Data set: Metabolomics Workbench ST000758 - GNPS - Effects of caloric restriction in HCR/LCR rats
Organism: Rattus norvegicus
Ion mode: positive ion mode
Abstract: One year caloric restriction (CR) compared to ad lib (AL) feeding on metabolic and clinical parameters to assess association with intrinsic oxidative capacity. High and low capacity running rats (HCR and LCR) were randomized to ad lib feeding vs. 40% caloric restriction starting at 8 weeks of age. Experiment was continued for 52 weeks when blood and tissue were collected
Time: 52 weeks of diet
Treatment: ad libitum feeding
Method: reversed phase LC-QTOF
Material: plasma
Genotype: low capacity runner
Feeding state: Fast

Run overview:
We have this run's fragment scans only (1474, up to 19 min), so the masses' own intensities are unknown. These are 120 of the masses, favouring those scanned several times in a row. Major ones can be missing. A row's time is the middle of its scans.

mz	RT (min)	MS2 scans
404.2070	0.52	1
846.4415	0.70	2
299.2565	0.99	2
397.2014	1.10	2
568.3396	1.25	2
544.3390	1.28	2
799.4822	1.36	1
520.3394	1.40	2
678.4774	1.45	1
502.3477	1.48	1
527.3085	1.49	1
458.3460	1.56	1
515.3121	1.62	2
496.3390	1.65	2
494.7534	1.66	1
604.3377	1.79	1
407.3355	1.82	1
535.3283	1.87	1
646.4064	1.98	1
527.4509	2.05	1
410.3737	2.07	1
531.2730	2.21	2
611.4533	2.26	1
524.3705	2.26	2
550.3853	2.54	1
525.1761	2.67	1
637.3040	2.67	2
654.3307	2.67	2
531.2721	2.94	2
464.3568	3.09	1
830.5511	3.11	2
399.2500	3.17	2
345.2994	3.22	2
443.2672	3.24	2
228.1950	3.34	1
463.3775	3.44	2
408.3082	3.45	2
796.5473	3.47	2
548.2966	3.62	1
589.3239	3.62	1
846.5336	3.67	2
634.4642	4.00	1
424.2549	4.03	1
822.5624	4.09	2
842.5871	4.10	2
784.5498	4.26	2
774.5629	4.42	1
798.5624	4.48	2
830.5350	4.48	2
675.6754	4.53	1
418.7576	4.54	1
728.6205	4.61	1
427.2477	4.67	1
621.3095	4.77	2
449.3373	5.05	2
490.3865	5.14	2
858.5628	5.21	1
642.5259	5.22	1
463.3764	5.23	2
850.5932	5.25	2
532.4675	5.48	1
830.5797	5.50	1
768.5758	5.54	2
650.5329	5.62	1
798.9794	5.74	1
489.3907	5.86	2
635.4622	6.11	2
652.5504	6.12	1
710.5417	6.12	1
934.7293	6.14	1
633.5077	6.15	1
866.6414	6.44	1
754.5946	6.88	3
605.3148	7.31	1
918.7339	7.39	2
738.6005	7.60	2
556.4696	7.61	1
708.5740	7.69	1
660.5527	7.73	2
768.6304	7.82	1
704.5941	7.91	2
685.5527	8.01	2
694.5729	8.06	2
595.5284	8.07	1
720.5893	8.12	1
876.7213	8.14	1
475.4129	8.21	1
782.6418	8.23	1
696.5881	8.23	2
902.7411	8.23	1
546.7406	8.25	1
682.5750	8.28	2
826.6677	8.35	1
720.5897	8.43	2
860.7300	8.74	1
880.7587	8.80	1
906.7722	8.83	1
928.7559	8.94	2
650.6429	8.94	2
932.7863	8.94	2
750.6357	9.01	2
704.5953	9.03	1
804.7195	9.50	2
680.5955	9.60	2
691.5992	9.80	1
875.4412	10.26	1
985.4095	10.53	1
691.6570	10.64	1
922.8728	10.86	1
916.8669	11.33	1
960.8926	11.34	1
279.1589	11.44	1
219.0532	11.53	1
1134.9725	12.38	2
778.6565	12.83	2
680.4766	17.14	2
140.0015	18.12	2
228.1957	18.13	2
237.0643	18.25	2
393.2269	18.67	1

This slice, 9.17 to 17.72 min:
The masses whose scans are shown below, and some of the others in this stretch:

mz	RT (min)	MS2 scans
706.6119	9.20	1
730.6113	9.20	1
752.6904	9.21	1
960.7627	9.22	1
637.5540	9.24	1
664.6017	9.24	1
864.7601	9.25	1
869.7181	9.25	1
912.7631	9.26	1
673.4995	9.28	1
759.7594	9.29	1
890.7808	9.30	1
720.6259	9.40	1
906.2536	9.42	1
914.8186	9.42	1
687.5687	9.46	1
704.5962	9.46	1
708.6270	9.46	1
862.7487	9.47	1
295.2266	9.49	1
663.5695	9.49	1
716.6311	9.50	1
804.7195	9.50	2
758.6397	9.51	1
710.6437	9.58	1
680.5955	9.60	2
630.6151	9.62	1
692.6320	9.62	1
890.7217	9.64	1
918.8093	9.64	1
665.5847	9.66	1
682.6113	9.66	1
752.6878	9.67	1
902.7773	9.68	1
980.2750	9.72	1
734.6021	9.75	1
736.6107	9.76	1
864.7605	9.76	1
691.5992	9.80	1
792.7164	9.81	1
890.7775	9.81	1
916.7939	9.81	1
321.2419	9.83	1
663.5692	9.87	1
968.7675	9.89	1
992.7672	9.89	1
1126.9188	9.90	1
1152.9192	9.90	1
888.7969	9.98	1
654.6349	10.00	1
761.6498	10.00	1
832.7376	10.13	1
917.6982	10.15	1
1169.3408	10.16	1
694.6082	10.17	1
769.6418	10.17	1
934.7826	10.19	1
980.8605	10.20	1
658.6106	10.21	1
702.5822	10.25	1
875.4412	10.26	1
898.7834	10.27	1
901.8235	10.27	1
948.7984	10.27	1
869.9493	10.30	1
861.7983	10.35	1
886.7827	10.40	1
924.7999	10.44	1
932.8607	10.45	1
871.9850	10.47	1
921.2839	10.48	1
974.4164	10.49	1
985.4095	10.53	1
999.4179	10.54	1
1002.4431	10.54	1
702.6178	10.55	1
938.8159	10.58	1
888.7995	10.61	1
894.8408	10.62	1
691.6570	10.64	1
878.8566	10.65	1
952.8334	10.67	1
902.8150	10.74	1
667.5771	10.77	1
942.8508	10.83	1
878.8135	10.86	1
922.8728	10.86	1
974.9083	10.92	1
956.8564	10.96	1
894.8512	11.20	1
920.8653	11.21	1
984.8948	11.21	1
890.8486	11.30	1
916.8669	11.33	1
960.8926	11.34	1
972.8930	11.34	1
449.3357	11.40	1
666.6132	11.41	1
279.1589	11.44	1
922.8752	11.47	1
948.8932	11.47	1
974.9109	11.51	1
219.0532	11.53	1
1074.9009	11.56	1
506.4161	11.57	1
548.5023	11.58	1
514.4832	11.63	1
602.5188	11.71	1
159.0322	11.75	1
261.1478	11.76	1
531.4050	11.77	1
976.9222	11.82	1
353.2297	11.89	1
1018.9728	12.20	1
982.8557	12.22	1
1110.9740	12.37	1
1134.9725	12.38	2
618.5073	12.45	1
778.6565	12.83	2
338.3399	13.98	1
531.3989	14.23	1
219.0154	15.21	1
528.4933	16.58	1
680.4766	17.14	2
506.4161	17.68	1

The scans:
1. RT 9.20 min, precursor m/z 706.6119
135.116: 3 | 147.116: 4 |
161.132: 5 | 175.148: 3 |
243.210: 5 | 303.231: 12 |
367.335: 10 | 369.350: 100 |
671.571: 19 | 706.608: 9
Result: Ion formula C47H80NO3+; adduct and structure open.

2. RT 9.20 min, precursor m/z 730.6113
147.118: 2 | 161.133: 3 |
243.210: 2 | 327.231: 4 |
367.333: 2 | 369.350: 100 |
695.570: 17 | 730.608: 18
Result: Likely the lipid CE 22:6;O (C49H76O3, [M+NH4]+). (p = 0.85).
Peaks:
327.231: C22H31O2+
369.350: C27H45+
730.608: C49H80NO3+ (precursor)

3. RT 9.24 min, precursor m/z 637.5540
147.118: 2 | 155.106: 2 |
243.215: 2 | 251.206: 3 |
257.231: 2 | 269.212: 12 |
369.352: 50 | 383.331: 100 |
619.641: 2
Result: Best ion formula, uncertain: C43H73O3+. Another ion of the same compound would help confirm this. (p = 0.73).
Peaks:
269.212: C16H29O3+
369.352: C27H45+
383.331: C27H43O+

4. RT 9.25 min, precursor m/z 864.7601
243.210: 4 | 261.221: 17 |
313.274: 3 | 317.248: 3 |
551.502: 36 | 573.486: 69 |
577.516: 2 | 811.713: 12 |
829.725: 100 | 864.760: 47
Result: C53H102NO7+; most likely C53H98O7 as [M+NH4]+. No structure assigned. (p = 0.80). Class: Glycerolipids.
Peaks:
243.210: C18H27+
261.221: C18H29O+
551.502: C35H67O4+
829.725: C53H97O6+ loss of H2O + NH3
864.760: C53H102NO7+ (precursor)

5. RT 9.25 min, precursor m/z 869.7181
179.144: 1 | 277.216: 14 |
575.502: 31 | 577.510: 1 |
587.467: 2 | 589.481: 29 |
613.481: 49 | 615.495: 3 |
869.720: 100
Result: Appears at about the same time as scan 4, and together they fit one molecule, C53H98O7, as [M+NH4]+ there and [M+Na]+ here. Without that clue: Best ion formula, uncertain: C55H97O7+.
Peaks:
277.216: C18H29O2+
575.502: C37H67O4+
587.467: C37H63O5+
589.481: C37H65O5+
613.481: C39H65O5+
869.720: C55H97O7+ (precursor)

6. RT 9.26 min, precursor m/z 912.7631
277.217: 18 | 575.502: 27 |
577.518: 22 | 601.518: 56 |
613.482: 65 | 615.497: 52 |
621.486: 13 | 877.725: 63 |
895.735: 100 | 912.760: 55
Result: C57H98O7, [M+NH4]+: TG 54:6;O or an isomer (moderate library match). Only the total of carbons and double bonds is known. Compound class: triacylglycerol.
Peaks:
277.217: C18H29O2+
601.518: C39H69O4+
613.482: C39H65O5+
615.497: C39H67O5+
895.735: C57H99O7+ loss of NH3
912.760: C57H102NO7+ (precursor)

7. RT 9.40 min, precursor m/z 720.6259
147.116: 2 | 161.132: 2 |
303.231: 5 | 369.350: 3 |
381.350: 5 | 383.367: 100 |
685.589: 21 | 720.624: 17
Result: C48H82NO3+; most likely C48H78O3 as [M+NH4]+. No structure assigned. (p = 0.89). Class: Steroids and steroid derivatives.
Peaks:
303.231: C20H31O2+
381.350: C28H45+
383.367: C28H47+
720.624: C48H82NO3+ (precursor)

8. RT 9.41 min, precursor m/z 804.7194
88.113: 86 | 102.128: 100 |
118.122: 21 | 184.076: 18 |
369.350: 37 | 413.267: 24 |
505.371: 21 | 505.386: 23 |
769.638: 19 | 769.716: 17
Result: Low-mass fragments fit 118.122 C6H16NO+, 102.128 C6H16N+.

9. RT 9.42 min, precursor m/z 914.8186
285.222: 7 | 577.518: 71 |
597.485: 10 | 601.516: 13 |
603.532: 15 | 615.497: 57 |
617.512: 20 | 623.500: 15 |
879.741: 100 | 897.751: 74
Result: Best ion formula, uncertain: C58H108NO6+.

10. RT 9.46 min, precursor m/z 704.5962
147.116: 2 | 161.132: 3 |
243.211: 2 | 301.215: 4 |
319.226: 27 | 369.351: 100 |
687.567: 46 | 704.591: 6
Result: Likely the lipid CE 20:5;O (C47H74O3, [M+NH4]+). (p = 0.88).
Peaks:
319.226: C20H31O3+
369.351: C27H45+
704.591: C47H78NO3+ (precursor)

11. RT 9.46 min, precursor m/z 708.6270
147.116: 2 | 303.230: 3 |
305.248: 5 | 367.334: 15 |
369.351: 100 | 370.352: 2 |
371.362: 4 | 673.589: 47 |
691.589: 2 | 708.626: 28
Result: C47H82NO3+; most likely C47H78O3 as [M+NH4]+. No structure assigned. (p = 0.99). Class: Steroids and steroid derivatives.
Peaks:
305.248: C20H33O2+
367.334: C27H43+
369.351: C27H45+
673.589: C47H77O2+ loss of H2O + NH3
708.626: C47H82NO3+ (precursor)

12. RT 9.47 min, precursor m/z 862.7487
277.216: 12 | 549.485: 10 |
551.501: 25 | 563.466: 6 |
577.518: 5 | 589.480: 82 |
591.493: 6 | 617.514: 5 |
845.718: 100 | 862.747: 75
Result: Ion formula C53H100NO7+; adduct and structure open.

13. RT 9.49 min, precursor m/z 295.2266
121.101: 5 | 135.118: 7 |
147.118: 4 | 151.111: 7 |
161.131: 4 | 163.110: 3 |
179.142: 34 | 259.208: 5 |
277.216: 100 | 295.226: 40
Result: Tentatively the lipid FA 18:3;O (C18H30O3, [M+H]+). This scan alone may not settle the call. (p = 0.58).
Peaks:
121.101: C9H13+
135.118: C10H15+
179.142: C12H19O+
277.216: C18H29O2+ loss of H2O
295.226: C18H31O3+ (precursor)

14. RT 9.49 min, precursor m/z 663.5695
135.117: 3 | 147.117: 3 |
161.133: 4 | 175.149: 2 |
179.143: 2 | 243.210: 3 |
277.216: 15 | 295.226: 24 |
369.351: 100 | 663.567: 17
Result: C45H75O3+; most likely C45H74O3 as [M+H]+. No structure assigned. (p = 1.00). Class: Steroids and steroid derivatives.
Peaks:
277.216: C18H29O2+
295.226: C18H31O3+
369.351: C27H45+
663.567: C45H75O3+ (precursor)
Chance of each structure for C45H74O3 [M+H]+:
0.14 CCCCCc1oc(CCCCCCC(=O)OC2CCC3(C)C(=CCC4C3CCC3(C)C(C(C)CCCC(C)C)CCC43)C2)c(C)c1C
0.86 not listed

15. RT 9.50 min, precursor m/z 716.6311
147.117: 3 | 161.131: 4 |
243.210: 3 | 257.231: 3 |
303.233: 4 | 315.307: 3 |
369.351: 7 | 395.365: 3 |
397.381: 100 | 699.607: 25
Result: [M+NH4]+ of C49H78O2; a weak lead is CCC=CCC=CCC=CCC=CCC=CCCCC(=O)OC1CCC2(C)C(=CCC3C2CCC2(C)C(C(C)CCC(CC)C(C)C)CCC32)C1 or something close to it. (p = 0.52). Class: Steroids and steroid derivatives.
Peaks:
303.233: C20H31O2+
369.351: C27H45+
397.381: C29H49+
699.607: C49H79O2+ loss of NH3
Chance of each structure for C49H78O2 [M+NH4]+:
0.26 CCC=CCC=CCC=CCC=CCC=CCCCC(=O)OC1CCC2(C)C(=CCC3C2CCC2(C)C(C(C)CCC(CC)C(C)C)CCC32)C1
0.74 not listed

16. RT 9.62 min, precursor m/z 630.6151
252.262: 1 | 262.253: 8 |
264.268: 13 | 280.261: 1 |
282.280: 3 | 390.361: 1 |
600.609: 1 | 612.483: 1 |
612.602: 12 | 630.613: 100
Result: Fragments are those of a ceramide. Mass fits Cer 42:2;O2, C42H81NO3, as [M+H-H2O]+. Only the total of carbons and double bonds is known.
Peaks:
262.253: C18H32N+
264.268: C18H34N+
282.280: C18H36NO+
600.609: C41H78NO+ loss of CH2O
630.613: C42H80NO2+ (precursor)

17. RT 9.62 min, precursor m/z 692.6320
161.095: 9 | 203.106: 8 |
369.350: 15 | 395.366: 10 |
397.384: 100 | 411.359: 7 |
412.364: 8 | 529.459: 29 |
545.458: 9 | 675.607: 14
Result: C47H82NO2+; most likely C47H78O2 as [M+NH4]+. No structure assigned. (p = 0.88). Class: Steroids and steroid derivatives.
Peaks:
161.095: C11H13O+
203.106: C13H15O2+
395.366: C29H47+
397.384: C29H49+
675.607: C47H79O2+ loss of NH3
Chance of each structure for C47H78O2 [M+NH4]+:
0.45 CCCCCC=CCC=CCC=CCCCCC(=O)OC1CCC2(C)C(=CCC3C2CCC2(C)C(C(C)CCC(CC)C(C)C)CCC32)C1
0.55 not listed

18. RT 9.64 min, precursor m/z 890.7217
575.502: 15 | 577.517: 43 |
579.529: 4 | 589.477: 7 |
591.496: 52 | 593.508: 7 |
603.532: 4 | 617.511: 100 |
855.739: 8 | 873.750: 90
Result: Best ion formula, uncertain: C57H96NO6+.
Peaks:
575.502: C37H67O4+
577.517: C37H69O4+
591.496: C37H67O5+
617.511: C39H69O5+

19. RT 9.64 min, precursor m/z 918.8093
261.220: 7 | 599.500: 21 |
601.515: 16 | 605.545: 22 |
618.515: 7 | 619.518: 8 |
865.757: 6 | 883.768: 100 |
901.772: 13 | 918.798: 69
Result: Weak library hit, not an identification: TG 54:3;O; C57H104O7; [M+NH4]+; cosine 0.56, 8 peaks.

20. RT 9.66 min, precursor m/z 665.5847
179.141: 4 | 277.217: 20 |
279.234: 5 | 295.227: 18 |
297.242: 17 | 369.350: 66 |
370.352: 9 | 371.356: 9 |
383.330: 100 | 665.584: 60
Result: Best ion formula, uncertain: C45H77O3+. (p = 0.73).
Peaks:
277.217: C18H29O2+
279.234: C18H31O2+
295.227: C18H31O3+
297.242: C18H33O3+
369.350: C27H45+
383.330: C27H43O+
665.584: C45H77O3+ (precursor)

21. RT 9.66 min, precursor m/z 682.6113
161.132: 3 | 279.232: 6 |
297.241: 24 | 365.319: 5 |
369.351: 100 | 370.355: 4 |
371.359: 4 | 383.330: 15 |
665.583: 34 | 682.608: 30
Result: Lipid CE 18:2;O (C45H76O3, [M+NH4]+); chains and positions are not fixed. (p = 0.97).
Peaks:
279.232: C18H31O2+
297.241: C18H33O3+
365.319: C27H41+
369.351: C27H45+
383.330: C27H43O+
682.608: C45H80NO3+ (precursor)

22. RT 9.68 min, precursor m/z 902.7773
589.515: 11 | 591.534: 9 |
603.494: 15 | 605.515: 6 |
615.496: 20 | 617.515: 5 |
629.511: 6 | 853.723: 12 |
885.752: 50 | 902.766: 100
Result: Best ion formula, uncertain: C56H104NO7+.
Peaks:
591.534: C38H71O4+
605.515: C38H69O5+
615.496: C39H67O5+
617.515: C39H69O5+
885.752: C56H101O7+ loss of NH3

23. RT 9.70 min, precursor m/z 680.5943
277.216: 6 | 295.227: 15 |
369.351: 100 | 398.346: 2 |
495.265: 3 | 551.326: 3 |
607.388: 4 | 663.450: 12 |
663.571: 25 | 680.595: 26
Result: C45H78NO3+; most likely C45H74O3 as [M+NH4]+. No structure assigned. (p = 0.99). Class: Steroids and steroid derivatives.
Peaks:
277.216: C18H29O2+
295.227: C18H31O3+
369.351: C27H45+
663.571: C45H75O3+ loss of NH3
680.595: C45H78NO3+ (precursor)
Chance of each structure for C45H74O3 [M+NH4]+:
0.14 CCCCCc1oc(CCCCCCC(=O)OC2CCC3(C)C(=CCC4C3CCC3(C)C(C(C)CCCC(C)C)CCC43)C2)c(C)c1C
0.10 CCCc1oc(CCCCCCCCC(=O)OC2CCC3(C)C(=CCC4C3CCC3(C)C(C(C)CCCC(C)C)CCC43)C2)c(C)c1C
0.76 not listed

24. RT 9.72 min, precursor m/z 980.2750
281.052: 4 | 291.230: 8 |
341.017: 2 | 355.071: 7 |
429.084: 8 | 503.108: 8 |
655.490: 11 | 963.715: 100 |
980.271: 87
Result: Likely siloxane background ion. This scan alone may not settle the call. (p = 0.93)

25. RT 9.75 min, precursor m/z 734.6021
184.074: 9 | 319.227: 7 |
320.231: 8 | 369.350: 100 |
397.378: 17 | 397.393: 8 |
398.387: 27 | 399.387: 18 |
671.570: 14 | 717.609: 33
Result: Best ion formula, uncertain: C48H80NO4+. (p = 0.68).
Peaks:
319.227: C20H31O3+
369.350: C27H45+
399.387: C28H49N+•
717.609: C48H79NO3+•

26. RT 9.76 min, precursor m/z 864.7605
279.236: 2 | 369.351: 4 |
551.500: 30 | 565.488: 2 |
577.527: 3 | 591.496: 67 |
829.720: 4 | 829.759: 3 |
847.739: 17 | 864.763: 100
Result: Best ion formula, uncertain: C53H102NO7+.
Peaks:
369.351: C27H45+
591.496: C37H67O5+
847.739: C53H99O7+ loss of NH3
864.763: C53H102NO7+ (precursor)

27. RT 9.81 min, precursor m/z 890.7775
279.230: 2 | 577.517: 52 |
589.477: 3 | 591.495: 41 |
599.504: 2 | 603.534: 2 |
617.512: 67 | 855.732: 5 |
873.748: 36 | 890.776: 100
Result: Best ion formula, uncertain: C55H104NO7+.
Peaks:
577.517: C37H69O4+
617.512: C39H69O5+
890.776: C55H104NO7+ (precursor)

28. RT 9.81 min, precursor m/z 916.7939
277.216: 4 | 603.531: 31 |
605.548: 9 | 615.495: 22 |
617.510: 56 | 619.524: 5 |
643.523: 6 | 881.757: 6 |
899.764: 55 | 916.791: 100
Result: Ion formula C57H106NO7+; adduct and structure open. This scan alone may not settle the call.

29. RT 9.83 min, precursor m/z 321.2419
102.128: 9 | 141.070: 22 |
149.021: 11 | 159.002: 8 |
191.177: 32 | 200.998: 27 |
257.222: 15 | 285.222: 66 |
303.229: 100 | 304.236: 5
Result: Mass differences fit 2 H2O to 285.222. Low-mass fragments fit 102.128 C6H16N+.

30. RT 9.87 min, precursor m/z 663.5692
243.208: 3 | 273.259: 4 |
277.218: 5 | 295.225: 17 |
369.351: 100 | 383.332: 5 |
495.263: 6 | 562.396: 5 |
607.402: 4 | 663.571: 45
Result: Ion formula C45H75O3+; adduct and structure open. Another ion of the same compound would help confirm this. (p = 0.95).
Peaks:
273.259: C20H33+
277.218: C18H29O2+
369.351: C27H45+
383.332: C27H43O+
663.571: C45H75O3+ (precursor)

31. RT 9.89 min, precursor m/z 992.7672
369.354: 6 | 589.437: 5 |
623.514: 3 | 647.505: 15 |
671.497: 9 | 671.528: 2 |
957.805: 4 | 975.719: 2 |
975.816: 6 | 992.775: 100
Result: Ion formula C65H102NO6+; adduct and structure open. (p = 0.94). Class: Glycerolipids.
Peaks:
369.354: C27H45+
589.437: C35H59NO6+•
623.514: C37H69NO6+•
647.505: C43H67O4+
992.775: C65H102NO6+ (precursor)

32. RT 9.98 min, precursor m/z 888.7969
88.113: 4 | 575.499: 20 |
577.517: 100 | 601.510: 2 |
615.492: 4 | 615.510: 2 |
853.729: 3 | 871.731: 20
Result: C56H106NO6+; most likely C56H102O6 as [M+NH4]+. No structure assigned. (p = 0.91). Class: Glycerolipids. This scan alone may not settle the call.
Peaks:
577.517: C37H69O4+

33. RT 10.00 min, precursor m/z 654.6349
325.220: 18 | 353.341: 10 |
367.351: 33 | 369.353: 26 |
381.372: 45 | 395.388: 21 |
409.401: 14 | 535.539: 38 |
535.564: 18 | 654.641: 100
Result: Best ion formula, uncertain: C41H84NO4+. This scan alone may not settle the call.

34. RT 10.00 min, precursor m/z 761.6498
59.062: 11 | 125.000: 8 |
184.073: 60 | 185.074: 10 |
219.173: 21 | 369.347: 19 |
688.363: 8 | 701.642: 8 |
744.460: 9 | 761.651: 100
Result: Level 3: SM 38:0;O2 | C43H89N2O6P | [M+H]+.
Peaks:
125.000: C2H6O4P+
184.073: C5H15NO4P+
219.173: C15H23O+
369.347: C22H45N2O2+
761.651: C43H90N2O6P+ (precursor)

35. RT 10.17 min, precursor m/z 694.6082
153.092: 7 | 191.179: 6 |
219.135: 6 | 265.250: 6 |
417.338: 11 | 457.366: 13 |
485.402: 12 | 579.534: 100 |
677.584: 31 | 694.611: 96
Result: Mass differences fit NH3 to 677.584. Low-mass fragments fit 153.092 C9H13O2+. Tentative formulas, best first: C41H80N3O5+ 0.46.

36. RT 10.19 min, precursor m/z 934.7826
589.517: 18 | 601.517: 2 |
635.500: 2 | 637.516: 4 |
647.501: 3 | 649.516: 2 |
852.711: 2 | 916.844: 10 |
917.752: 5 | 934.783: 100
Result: Ion formula C60H104NO6+; adduct and structure open. (p = 0.99). Class: Glycerolipids.
Peaks:
589.517: C38H69O4+
601.517: C39H69O4+
647.501: C43H67O4+
852.711: C54H94NO6+ loss of C6H10
934.783: C60H104NO6+ (precursor)

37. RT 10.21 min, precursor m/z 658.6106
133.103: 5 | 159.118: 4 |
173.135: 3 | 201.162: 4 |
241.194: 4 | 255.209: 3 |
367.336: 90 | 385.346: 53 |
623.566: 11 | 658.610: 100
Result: Tentative formulas, best first: C43H80NO3+ 0.66. Assuming C43H80NO3+: peaks explained: 385.346 C27H45O+, 241.194 C18H25+, 159.118 C12H15+.

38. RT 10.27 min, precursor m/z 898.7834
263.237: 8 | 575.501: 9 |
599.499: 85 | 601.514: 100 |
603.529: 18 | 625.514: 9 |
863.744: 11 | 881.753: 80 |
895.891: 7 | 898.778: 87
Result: Precursor ion composition C57H104NO6+; no structure assigned.
Peaks:
263.237: C18H31O+
575.501: C37H67O4+
898.778: C57H104NO6+ (precursor)

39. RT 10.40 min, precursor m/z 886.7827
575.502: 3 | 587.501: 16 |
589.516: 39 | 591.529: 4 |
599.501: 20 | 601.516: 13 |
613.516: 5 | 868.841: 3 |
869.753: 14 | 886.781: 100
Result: Best ion formula, uncertain: C56H104NO6+. This scan alone may not settle the call.

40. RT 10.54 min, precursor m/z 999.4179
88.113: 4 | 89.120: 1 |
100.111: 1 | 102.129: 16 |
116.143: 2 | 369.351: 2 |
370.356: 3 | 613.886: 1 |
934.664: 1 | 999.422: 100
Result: Low-mass fragments fit 116.143 C7H18N+, 102.129 C6H16N+.

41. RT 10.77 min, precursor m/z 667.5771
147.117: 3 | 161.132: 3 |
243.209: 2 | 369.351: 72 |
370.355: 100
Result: Tentative formulas, best first: C43H75N2O3+ 0.16.

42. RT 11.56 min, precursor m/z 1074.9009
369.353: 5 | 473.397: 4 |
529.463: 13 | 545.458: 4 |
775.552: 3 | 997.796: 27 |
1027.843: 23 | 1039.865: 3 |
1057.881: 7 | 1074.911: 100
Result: Mass differences fit NH3 to 1057.881, H2O + NH3 to 1039.865.

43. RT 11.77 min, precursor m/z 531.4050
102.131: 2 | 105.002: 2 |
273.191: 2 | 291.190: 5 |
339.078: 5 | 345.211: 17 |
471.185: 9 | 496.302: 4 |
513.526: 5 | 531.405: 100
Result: Best ion formula, uncertain: C30H59O5S+.

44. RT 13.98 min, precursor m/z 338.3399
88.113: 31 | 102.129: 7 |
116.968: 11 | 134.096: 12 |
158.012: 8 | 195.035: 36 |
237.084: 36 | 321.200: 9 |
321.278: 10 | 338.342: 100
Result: Low-mass fragments fit 134.096 C9H12N+.

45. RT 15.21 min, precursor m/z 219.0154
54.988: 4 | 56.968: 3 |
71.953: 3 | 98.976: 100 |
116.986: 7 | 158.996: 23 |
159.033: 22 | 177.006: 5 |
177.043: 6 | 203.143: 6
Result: Probably not a sample metabolite as such: calcium adduct ion, CaC4H9N3O5+. (p = 0.62)

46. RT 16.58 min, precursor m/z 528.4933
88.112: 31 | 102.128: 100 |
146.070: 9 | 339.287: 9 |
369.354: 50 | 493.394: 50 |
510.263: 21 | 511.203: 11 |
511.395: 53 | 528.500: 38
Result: Low-mass fragments fit 102.128 C6H16N+, 88.112 C5H14N+.

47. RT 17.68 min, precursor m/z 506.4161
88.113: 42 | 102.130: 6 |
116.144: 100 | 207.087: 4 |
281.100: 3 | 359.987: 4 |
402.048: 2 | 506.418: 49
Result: Low-mass fragments fit 116.144 C7H18N+, 88.113 C5H14N+. Tentative formulas, best first: C31H56NO4+ 0.19.

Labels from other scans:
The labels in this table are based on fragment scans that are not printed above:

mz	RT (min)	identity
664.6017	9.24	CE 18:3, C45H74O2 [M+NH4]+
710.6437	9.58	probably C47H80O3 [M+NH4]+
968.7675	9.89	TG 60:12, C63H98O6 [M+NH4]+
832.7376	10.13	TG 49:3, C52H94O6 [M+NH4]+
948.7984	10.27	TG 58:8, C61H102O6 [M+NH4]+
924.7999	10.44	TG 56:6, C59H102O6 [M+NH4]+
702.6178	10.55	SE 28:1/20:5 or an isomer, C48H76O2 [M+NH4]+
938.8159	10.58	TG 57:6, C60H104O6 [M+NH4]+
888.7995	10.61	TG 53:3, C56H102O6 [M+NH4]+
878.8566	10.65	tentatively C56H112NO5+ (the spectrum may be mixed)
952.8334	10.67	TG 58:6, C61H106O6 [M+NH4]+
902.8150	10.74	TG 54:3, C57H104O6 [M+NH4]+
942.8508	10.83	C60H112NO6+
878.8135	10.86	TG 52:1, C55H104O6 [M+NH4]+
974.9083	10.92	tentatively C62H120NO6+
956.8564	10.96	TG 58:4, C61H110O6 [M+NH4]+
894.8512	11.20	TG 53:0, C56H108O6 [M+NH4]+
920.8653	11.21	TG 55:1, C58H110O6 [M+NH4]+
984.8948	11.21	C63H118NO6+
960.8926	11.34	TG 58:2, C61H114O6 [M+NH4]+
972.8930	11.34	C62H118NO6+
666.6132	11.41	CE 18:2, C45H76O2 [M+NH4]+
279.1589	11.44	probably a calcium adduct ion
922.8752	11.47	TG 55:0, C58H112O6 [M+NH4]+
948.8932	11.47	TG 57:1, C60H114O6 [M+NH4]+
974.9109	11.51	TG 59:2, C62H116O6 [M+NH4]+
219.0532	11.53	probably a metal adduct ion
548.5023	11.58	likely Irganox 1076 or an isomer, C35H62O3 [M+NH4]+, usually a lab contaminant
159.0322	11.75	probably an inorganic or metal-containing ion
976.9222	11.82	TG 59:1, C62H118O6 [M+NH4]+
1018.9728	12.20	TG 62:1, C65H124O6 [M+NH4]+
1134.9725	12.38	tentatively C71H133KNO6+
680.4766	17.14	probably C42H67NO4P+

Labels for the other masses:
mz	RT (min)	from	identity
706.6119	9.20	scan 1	probably C47H80NO3+
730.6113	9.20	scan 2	likely CE 22:6;O, C49H76O3 [M+NH4]+
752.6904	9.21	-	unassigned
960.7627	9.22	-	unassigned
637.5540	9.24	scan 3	tentatively C43H73O3+
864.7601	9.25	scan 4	probably C53H98O7 [M+NH4]+
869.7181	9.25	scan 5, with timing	tentatively C55H97O7+, though it may just be [M+Na]+ of the molecule that gives 864.7601 (C53H98O7)
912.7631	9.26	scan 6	tentatively TG 54:6;O or an isomer, C57H98O7 [M+NH4]+
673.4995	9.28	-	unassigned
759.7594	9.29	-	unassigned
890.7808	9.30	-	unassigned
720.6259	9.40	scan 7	probably C48H78O3 [M+NH4]+
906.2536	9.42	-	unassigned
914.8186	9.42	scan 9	tentatively C58H108NO6+
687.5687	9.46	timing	probably [M+H]+ of the molecule that gives 704.5962 (likely CE 20:5;O)
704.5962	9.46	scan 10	likely CE 20:5;O, C47H74O3 [M+NH4]+
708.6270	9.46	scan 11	probably C47H78O3 [M+NH4]+
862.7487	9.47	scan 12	probably C53H100NO7+
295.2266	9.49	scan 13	tentatively FA 18:3;O, C18H30O3 [M+H]+
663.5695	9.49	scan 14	probably C45H74O3 [M+H]+
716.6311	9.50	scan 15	tentatively CCC=CCC=CCC=CCC=CCC=CCCCC(=O)OC1CCC2(C)C(=CCC3C2CCC2(C)C(C(C)CCC(CC)C(C)C)CCC32)C1 or an isomer, C49H78O2 [M+NH4]+
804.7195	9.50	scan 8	unassigned
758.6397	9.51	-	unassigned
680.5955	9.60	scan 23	probably C45H74O3 [M+NH4]+
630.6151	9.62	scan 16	Cer 42:2;O2, C42H81NO3 [M+H-H2O]+
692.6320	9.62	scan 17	probably C47H78O2 [M+NH4]+
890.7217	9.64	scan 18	tentatively C57H96NO6+
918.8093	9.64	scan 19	unassigned
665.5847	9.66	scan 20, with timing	probably [M+H]+ of the molecule that gives 682.6113 (CE 18:2;O)
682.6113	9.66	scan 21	CE 18:2;O, C45H76O3 [M+NH4]+
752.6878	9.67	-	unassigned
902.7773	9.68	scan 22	tentatively C56H104NO7+
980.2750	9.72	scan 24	probably a siloxane background ion
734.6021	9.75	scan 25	tentatively C48H80NO4+
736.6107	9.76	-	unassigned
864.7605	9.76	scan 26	tentatively C53H102NO7+
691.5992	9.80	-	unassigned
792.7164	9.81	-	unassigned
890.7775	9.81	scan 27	tentatively C55H104NO7+
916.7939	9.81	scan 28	probably C57H106NO7+
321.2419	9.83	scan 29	unassigned
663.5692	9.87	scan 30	probably C45H75O3+
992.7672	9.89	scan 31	C65H102NO6+
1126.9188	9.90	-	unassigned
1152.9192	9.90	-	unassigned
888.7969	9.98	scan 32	probably C56H102O6 [M+NH4]+
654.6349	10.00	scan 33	tentatively C41H84NO4+
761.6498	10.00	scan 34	SM 38:0;O2, C43H89N2O6P [M+H]+
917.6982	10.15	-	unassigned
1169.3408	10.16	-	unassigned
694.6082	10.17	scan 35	unassigned
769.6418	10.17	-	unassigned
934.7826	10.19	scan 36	C60H104NO6+
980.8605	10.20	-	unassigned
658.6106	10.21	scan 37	unassigned
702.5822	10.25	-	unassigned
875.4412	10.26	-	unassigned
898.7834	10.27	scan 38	C57H104NO6+
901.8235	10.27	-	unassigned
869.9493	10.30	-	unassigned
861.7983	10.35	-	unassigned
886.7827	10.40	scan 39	tentatively C56H104NO6+
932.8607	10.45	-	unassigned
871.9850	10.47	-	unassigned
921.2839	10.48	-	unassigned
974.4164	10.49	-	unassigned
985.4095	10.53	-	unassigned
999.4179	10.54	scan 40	unassigned
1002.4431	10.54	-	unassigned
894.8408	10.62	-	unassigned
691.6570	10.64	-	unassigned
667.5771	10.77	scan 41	unassigned
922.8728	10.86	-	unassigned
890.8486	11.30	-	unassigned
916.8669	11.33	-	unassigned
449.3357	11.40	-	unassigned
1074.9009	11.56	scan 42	unassigned
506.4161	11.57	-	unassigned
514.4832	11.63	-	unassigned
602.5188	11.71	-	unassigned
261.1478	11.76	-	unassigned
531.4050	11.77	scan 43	tentatively C30H59O5S+
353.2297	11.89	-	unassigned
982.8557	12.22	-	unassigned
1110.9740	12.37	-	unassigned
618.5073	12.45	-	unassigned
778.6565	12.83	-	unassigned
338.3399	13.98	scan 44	unassigned
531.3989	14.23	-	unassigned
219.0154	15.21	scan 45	probably a calcium adduct ion
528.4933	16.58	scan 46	unassigned
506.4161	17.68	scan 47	unassigned

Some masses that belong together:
- At 9.46 min, 2 masses probably come from one molecule, likely CE 20:5;O (C47H74O3): 704.5962 [M+NH4]+ and 687.5687 [M+H]+.
- At 9.66 min, 2 masses probably come from one molecule, CE 18:2;O (C45H76O3): 682.6113 [M+NH4]+ and 665.5847 [M+H]+.